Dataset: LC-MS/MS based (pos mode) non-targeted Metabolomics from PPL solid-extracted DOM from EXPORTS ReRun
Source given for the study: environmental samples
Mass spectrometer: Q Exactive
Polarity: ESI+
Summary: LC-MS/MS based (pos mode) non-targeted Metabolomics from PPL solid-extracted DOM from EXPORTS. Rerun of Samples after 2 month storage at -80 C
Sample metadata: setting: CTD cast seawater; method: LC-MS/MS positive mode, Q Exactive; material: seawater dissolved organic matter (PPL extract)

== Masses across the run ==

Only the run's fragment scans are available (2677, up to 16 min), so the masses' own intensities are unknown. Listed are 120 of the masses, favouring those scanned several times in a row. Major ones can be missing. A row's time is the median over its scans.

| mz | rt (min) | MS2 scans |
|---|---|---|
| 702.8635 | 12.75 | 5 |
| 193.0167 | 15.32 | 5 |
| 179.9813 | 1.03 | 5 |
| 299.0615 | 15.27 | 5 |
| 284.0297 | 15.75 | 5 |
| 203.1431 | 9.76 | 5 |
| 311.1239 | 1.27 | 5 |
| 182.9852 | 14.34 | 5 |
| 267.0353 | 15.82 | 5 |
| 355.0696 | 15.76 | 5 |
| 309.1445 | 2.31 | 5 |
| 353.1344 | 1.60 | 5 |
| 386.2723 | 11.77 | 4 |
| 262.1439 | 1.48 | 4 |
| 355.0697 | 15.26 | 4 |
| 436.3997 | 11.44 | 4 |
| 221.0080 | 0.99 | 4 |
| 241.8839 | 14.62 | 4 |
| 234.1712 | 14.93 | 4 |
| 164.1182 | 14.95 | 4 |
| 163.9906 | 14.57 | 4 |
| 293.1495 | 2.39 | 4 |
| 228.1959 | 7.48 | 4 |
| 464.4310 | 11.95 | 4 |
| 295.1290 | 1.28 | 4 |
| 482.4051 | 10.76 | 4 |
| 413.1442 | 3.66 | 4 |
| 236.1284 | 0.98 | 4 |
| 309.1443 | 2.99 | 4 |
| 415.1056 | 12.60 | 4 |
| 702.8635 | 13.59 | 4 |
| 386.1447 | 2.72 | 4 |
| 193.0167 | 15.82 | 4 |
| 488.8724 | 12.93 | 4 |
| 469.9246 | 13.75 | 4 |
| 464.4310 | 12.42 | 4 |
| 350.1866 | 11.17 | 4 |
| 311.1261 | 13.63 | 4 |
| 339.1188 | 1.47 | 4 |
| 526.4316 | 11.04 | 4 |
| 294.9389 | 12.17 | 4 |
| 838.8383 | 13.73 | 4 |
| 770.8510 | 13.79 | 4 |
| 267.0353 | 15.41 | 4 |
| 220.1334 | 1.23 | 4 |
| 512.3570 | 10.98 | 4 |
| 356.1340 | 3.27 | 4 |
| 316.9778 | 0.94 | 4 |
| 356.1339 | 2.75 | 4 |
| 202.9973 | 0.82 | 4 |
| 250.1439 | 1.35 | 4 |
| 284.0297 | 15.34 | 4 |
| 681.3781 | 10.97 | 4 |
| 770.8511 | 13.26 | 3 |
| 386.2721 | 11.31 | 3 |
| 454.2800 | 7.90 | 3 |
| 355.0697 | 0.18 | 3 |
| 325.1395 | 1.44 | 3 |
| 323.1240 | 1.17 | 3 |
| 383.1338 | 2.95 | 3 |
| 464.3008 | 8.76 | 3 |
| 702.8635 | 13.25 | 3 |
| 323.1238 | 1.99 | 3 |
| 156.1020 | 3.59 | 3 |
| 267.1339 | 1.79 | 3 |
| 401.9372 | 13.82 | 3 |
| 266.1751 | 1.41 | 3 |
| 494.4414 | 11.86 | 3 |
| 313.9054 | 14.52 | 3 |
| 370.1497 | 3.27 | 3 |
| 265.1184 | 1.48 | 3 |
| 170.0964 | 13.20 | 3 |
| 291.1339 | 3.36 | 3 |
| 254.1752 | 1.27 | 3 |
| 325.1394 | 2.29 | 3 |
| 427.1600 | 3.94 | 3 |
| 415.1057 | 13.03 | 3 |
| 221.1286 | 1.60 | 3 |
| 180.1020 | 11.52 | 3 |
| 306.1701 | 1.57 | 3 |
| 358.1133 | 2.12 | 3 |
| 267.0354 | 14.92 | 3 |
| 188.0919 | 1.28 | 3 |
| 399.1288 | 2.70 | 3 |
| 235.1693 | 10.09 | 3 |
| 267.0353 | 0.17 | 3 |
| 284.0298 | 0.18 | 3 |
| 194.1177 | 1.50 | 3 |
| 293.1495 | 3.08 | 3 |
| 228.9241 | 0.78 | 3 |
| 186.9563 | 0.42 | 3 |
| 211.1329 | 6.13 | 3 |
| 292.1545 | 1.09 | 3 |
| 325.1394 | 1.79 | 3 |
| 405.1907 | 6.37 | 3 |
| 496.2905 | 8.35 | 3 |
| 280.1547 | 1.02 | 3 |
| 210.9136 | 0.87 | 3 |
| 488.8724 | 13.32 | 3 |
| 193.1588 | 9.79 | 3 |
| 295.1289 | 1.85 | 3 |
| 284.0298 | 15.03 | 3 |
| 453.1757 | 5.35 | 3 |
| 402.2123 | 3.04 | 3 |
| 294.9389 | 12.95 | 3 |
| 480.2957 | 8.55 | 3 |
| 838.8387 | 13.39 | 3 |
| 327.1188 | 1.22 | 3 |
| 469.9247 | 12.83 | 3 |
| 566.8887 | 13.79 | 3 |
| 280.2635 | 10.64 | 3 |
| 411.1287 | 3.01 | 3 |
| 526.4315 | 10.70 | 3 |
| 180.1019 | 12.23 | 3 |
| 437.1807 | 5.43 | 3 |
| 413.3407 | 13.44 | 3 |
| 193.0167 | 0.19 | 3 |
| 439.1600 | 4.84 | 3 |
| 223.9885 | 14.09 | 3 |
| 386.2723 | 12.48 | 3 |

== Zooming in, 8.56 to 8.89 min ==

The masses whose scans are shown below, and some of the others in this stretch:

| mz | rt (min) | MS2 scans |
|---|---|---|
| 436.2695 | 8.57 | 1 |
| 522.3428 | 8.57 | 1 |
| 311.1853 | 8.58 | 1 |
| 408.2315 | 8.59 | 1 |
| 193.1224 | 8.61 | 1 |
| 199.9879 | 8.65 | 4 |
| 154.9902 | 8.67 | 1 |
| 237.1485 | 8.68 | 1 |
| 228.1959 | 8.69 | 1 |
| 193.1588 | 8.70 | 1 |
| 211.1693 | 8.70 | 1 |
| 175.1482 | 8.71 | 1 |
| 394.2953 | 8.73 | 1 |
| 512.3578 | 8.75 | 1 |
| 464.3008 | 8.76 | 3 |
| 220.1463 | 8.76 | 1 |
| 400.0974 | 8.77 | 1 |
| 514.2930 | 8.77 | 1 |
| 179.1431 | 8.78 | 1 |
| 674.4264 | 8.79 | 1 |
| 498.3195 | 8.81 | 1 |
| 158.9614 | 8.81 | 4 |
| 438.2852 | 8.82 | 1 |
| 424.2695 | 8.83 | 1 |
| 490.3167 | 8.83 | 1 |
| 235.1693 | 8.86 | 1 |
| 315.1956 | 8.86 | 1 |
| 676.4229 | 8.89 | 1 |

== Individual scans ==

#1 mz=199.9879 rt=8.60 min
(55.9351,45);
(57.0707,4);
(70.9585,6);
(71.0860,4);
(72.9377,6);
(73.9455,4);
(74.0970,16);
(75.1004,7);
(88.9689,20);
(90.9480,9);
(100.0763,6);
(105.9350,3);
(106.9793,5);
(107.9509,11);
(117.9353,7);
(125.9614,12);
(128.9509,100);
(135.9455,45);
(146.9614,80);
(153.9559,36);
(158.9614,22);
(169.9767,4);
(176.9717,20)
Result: Likely inorganic or metal-containing ion.

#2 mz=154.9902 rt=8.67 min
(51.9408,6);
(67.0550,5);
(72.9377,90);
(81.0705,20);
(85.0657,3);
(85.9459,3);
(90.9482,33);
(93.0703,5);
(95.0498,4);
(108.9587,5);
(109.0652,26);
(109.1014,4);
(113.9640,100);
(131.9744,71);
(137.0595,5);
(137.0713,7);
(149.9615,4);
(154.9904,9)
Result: Likely inorganic or metal-containing ion.

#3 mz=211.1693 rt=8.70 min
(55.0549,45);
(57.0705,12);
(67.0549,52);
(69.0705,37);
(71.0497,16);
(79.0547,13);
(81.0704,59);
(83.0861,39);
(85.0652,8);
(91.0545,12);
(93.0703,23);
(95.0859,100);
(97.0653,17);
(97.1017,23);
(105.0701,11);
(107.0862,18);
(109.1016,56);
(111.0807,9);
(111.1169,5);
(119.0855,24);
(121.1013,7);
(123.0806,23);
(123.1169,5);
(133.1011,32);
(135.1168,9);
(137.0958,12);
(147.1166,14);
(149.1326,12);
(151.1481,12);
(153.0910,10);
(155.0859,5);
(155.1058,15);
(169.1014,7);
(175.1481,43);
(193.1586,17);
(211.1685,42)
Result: Likely the lipid FA 13:1;O (C13H24O3, [M+H-H2O]+).
Fragment ions:
- m/z 55.0549 C4H7+
- m/z 57.0705 C4H9+
- m/z 67.0549 C5H7+
- m/z 69.0705 C5H9+
- m/z 71.0497 C4H7O+
- m/z 79.0547 C6H7+
- m/z 81.0704 C6H9+
- m/z 83.0861 C6H11+
- m/z 85.0652 C5H9O+
- m/z 91.0545 C7H7+
- m/z 93.0703 C7H9+
- m/z 95.0859 C7H11+
- m/z 97.0653 C6H9O+
- m/z 97.1017 C7H13+
- m/z 105.0701 C8H9+
- m/z 107.0862 C8H11+
- m/z 109.1016 C8H13+
- m/z 111.0807 C7H11O+
- m/z 111.1169 C8H15+
- m/z 121.1013 C9H13+ (C4H10O2 lost)
- m/z 123.0806 C8H11O+ (C5H12O lost)
- m/z 123.1169 C9H15+ (C4H8O2 lost)
- m/z 133.1011 C10H13+
- m/z 135.1168 C10H15+ (C3H8O2 lost)
- m/z 137.0958 C9H13O+ (C4H10O lost)
- m/z 147.1166 C11H15+
- m/z 149.1326 C11H17+ (C2H6O2 lost)
- m/z 151.1481 C11H19+ (C2H4O2 lost)
- m/z 153.0910 C9H13O2+ (C4H10 lost)
- m/z 175.1481 C13H19+ (2 H2O lost)
- m/z 193.1586 C13H21O+ (H2O lost)
- m/z 211.1685 precursor

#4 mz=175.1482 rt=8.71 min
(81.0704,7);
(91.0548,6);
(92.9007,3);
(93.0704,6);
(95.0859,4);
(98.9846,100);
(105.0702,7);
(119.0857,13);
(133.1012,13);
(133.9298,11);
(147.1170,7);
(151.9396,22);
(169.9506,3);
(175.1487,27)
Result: Composition C13H19+; not identified further. A better scan would help confirm this. Much of the strong signal is not assigned to this ion.

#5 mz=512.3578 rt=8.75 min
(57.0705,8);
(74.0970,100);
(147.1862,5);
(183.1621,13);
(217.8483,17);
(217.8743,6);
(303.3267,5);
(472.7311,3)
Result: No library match. Candidate ion formulas, none certain: C28H50NO7+ 0.41. Fragments with one fitting formula: 74.0970 C4H12N+, 57.0705 C4H9+.

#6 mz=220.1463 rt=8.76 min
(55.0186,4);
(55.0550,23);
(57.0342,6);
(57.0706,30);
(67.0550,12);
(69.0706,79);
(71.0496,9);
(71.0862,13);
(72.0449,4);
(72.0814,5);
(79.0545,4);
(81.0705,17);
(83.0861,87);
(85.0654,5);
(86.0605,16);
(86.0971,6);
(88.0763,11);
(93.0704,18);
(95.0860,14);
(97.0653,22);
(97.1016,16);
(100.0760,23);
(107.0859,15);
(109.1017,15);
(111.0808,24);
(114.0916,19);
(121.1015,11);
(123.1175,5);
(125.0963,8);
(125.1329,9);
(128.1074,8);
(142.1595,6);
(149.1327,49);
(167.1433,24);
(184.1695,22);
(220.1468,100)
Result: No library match. Formula: undetermined. Losses from the precursor: HCl to 184.1695. Fragments with one fitting formula: 167.1433 C11H19O+, 149.1327 C11H17+, 142.1595 C9H20N+, 128.1074 C7H14NO+, 125.1329 C9H17+, 125.0963 C8H13O+, 123.1175 C9H15+, 121.1015 C9H13+, 114.0916 C6H12NO+, 111.0808 C7H11O+, 109.1017 C8H13+, 107.0859 C8H11+, 100.0760 C5H10NO+, 97.1016 C7H13+, 97.0653 C6H9O+, 95.0860 C7H11+, 93.0704 C7H9+, 88.0763 C4H10NO+, 86.0971 C5H12N+, 86.0605 C4H8NO+, 85.0654 C5H9O+, 83.0861 C6H11+, 81.0705 C6H9+, 72.0814 C4H10N+, 71.0862 C5H11+, 71.0496 C4H7O+, 69.0706 C5H9+.

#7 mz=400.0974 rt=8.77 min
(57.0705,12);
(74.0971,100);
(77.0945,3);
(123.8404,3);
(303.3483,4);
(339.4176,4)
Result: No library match. Candidate ion formulas, none certain: C21H20Cl2N3O+ 0.15. Fragments with one fitting formula: 74.0971 C4H12N+, 57.0705 C4H9+.

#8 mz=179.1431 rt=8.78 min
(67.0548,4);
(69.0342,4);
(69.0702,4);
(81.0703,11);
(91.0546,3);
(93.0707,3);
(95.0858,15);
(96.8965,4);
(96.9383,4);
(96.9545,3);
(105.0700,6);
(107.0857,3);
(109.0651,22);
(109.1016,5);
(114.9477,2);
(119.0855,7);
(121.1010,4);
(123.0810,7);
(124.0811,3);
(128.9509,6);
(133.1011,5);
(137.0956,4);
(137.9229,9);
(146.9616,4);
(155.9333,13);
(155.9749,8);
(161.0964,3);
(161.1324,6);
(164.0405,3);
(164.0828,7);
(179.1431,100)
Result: C12H19O+; most likely C12H18O as [M+H]+. No structure assigned.
Fragment ions:
- m/z 67.0548 C5H7+
- m/z 69.0342 C4H5O+
- m/z 69.0702 C5H9+
- m/z 81.0703 C6H9+ (C6H10O lost)
- m/z 91.0546 C7H7+ (C5H12O lost)
- m/z 93.0707 C7H9+ (C5H10O lost)
- m/z 95.0858 C7H11+ (C5H8O lost)
- m/z 105.0700 C8H9+ (C4H10O lost)
- m/z 107.0857 C8H11+ (C4H8O lost)
- m/z 109.0651 C7H9O+ (C5H10 lost)
- m/z 109.1016 C8H13+ (C4H6O lost)
- m/z 119.0855 C9H11+ (C3H8O lost)
- m/z 121.1010 C9H13+ (C3H6O lost)
- m/z 123.0810 C8H11O+ (C4H8 lost)
- m/z 133.1011 C10H13+ (C2H6O lost)
- m/z 137.0956 C9H13O+ (C3H6 lost)
- m/z 161.1324 C12H17+ (H2O lost)
- m/z 179.1431 precursor

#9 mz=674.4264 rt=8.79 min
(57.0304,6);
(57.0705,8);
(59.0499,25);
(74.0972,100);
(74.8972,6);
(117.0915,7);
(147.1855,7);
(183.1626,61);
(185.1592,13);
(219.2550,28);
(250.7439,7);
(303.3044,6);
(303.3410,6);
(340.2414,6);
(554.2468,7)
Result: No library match. Formula: undetermined. Fragments with one fitting formula: 117.0915 C6H13O2+, 57.0705 C4H9+.

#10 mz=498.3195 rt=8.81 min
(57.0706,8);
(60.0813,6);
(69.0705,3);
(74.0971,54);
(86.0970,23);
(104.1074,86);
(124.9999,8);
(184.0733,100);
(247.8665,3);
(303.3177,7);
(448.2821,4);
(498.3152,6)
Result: C23H49NO8P+; most likely C23H48NO8P as [M+H]+. No structure assigned. Likely class: Glycerophospholipids.
Fragment ions:
- m/z 57.0706 C4H9+
- m/z 60.0813 C3H10N+
- m/z 74.0971 C4H12N+
- m/z 86.0970 C5H12N+
- m/z 104.1074 C5H14NO+
- m/z 124.9999 C2H6O4P+
- m/z 184.0733 C5H15NO4P+
- m/z 498.3152 precursor

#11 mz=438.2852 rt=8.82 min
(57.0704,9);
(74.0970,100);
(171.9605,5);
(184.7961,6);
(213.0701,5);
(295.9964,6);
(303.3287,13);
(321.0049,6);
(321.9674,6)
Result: Ion formula probably C24H40NO6+. This ion alone may not settle the call.
Fragment ions:
- m/z 57.0704 C4H9+
- m/z 74.0970 C4H12N+
- m/z 213.0701 C17H9+

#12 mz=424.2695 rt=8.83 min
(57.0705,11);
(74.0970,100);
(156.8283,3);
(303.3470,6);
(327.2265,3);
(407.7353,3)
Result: Ion formula probably C23H38NO6+. This ion alone may not settle the call.
Fragment ions:
- m/z 57.0705 C4H9+
- m/z 74.0970 C4H12N+

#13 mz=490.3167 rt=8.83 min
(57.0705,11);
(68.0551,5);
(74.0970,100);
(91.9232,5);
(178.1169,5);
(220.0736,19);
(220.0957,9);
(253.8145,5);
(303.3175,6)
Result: Ion formula probably C28H44NO6+. A better scan would help confirm this.
Fragment ions:
- m/z 57.0705 C4H9+
- m/z 74.0970 C4H12N+
- m/z 220.0736 C12H12O4+•

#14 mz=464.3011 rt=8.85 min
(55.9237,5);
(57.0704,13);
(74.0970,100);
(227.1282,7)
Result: Composition C26H42NO6+; not identified further. A better scan would help confirm this.
Fragment ions:
- m/z 57.0704 C4H9+
- m/z 227.1282 C12H19O4+

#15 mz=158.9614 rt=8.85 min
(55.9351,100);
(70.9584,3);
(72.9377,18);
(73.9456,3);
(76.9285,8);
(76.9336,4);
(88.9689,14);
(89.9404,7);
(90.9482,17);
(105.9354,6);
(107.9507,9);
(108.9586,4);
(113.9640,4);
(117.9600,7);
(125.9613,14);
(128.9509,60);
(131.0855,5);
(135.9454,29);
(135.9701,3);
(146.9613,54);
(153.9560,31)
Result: Likely salt cluster ion.

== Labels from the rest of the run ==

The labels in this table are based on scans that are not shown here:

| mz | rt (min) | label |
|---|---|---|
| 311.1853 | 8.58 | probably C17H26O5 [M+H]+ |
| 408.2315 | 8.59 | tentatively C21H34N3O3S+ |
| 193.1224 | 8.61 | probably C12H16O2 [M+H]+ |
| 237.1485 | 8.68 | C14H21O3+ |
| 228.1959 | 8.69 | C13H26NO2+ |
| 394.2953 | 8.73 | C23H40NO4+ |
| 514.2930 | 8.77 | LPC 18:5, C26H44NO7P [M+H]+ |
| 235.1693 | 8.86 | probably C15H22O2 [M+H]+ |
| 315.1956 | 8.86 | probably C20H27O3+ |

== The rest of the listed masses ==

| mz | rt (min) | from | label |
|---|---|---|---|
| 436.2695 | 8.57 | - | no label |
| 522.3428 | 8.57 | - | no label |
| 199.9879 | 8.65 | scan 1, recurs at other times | probably an inorganic or metal-containing ion (perhaps background, or a peak's tail) |
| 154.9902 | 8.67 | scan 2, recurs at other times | probably an inorganic or metal-containing ion (perhaps background, or a peak's tail) |
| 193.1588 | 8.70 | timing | probably [M+H-2H2O]+ of the molecule that gives 211.1693 (likely FA 13:1;O) |
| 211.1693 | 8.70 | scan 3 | likely FA 13:1;O, C13H24O3 [M+H-H2O]+ |
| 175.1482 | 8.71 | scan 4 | probably C13H19+ (the spectrum may be mixed) |
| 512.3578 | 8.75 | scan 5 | no label |
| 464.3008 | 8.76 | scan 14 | probably C26H42NO6+ |
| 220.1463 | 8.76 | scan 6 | no label |
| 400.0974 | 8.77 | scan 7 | no label |
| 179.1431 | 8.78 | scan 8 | probably C12H18O [M+H]+ |
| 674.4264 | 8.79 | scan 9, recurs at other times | no label (perhaps background, or a peak's tail) |
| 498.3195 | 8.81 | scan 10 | probably C23H48NO8P [M+H]+ |
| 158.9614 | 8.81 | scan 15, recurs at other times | probably a salt cluster ion (perhaps background, or a peak's tail) |
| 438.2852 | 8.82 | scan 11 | tentatively C24H40NO6+ |
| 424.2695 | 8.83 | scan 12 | tentatively C23H38NO6+ |
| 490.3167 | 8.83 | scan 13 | tentatively C28H44NO6+ |
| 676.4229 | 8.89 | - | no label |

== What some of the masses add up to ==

- At 8.70 min, 2 masses probably come from one molecule, likely FA 13:1;O (C13H24O3): 211.1693 [M+H-H2O]+ and 193.1588 [M+H-2H2O]+.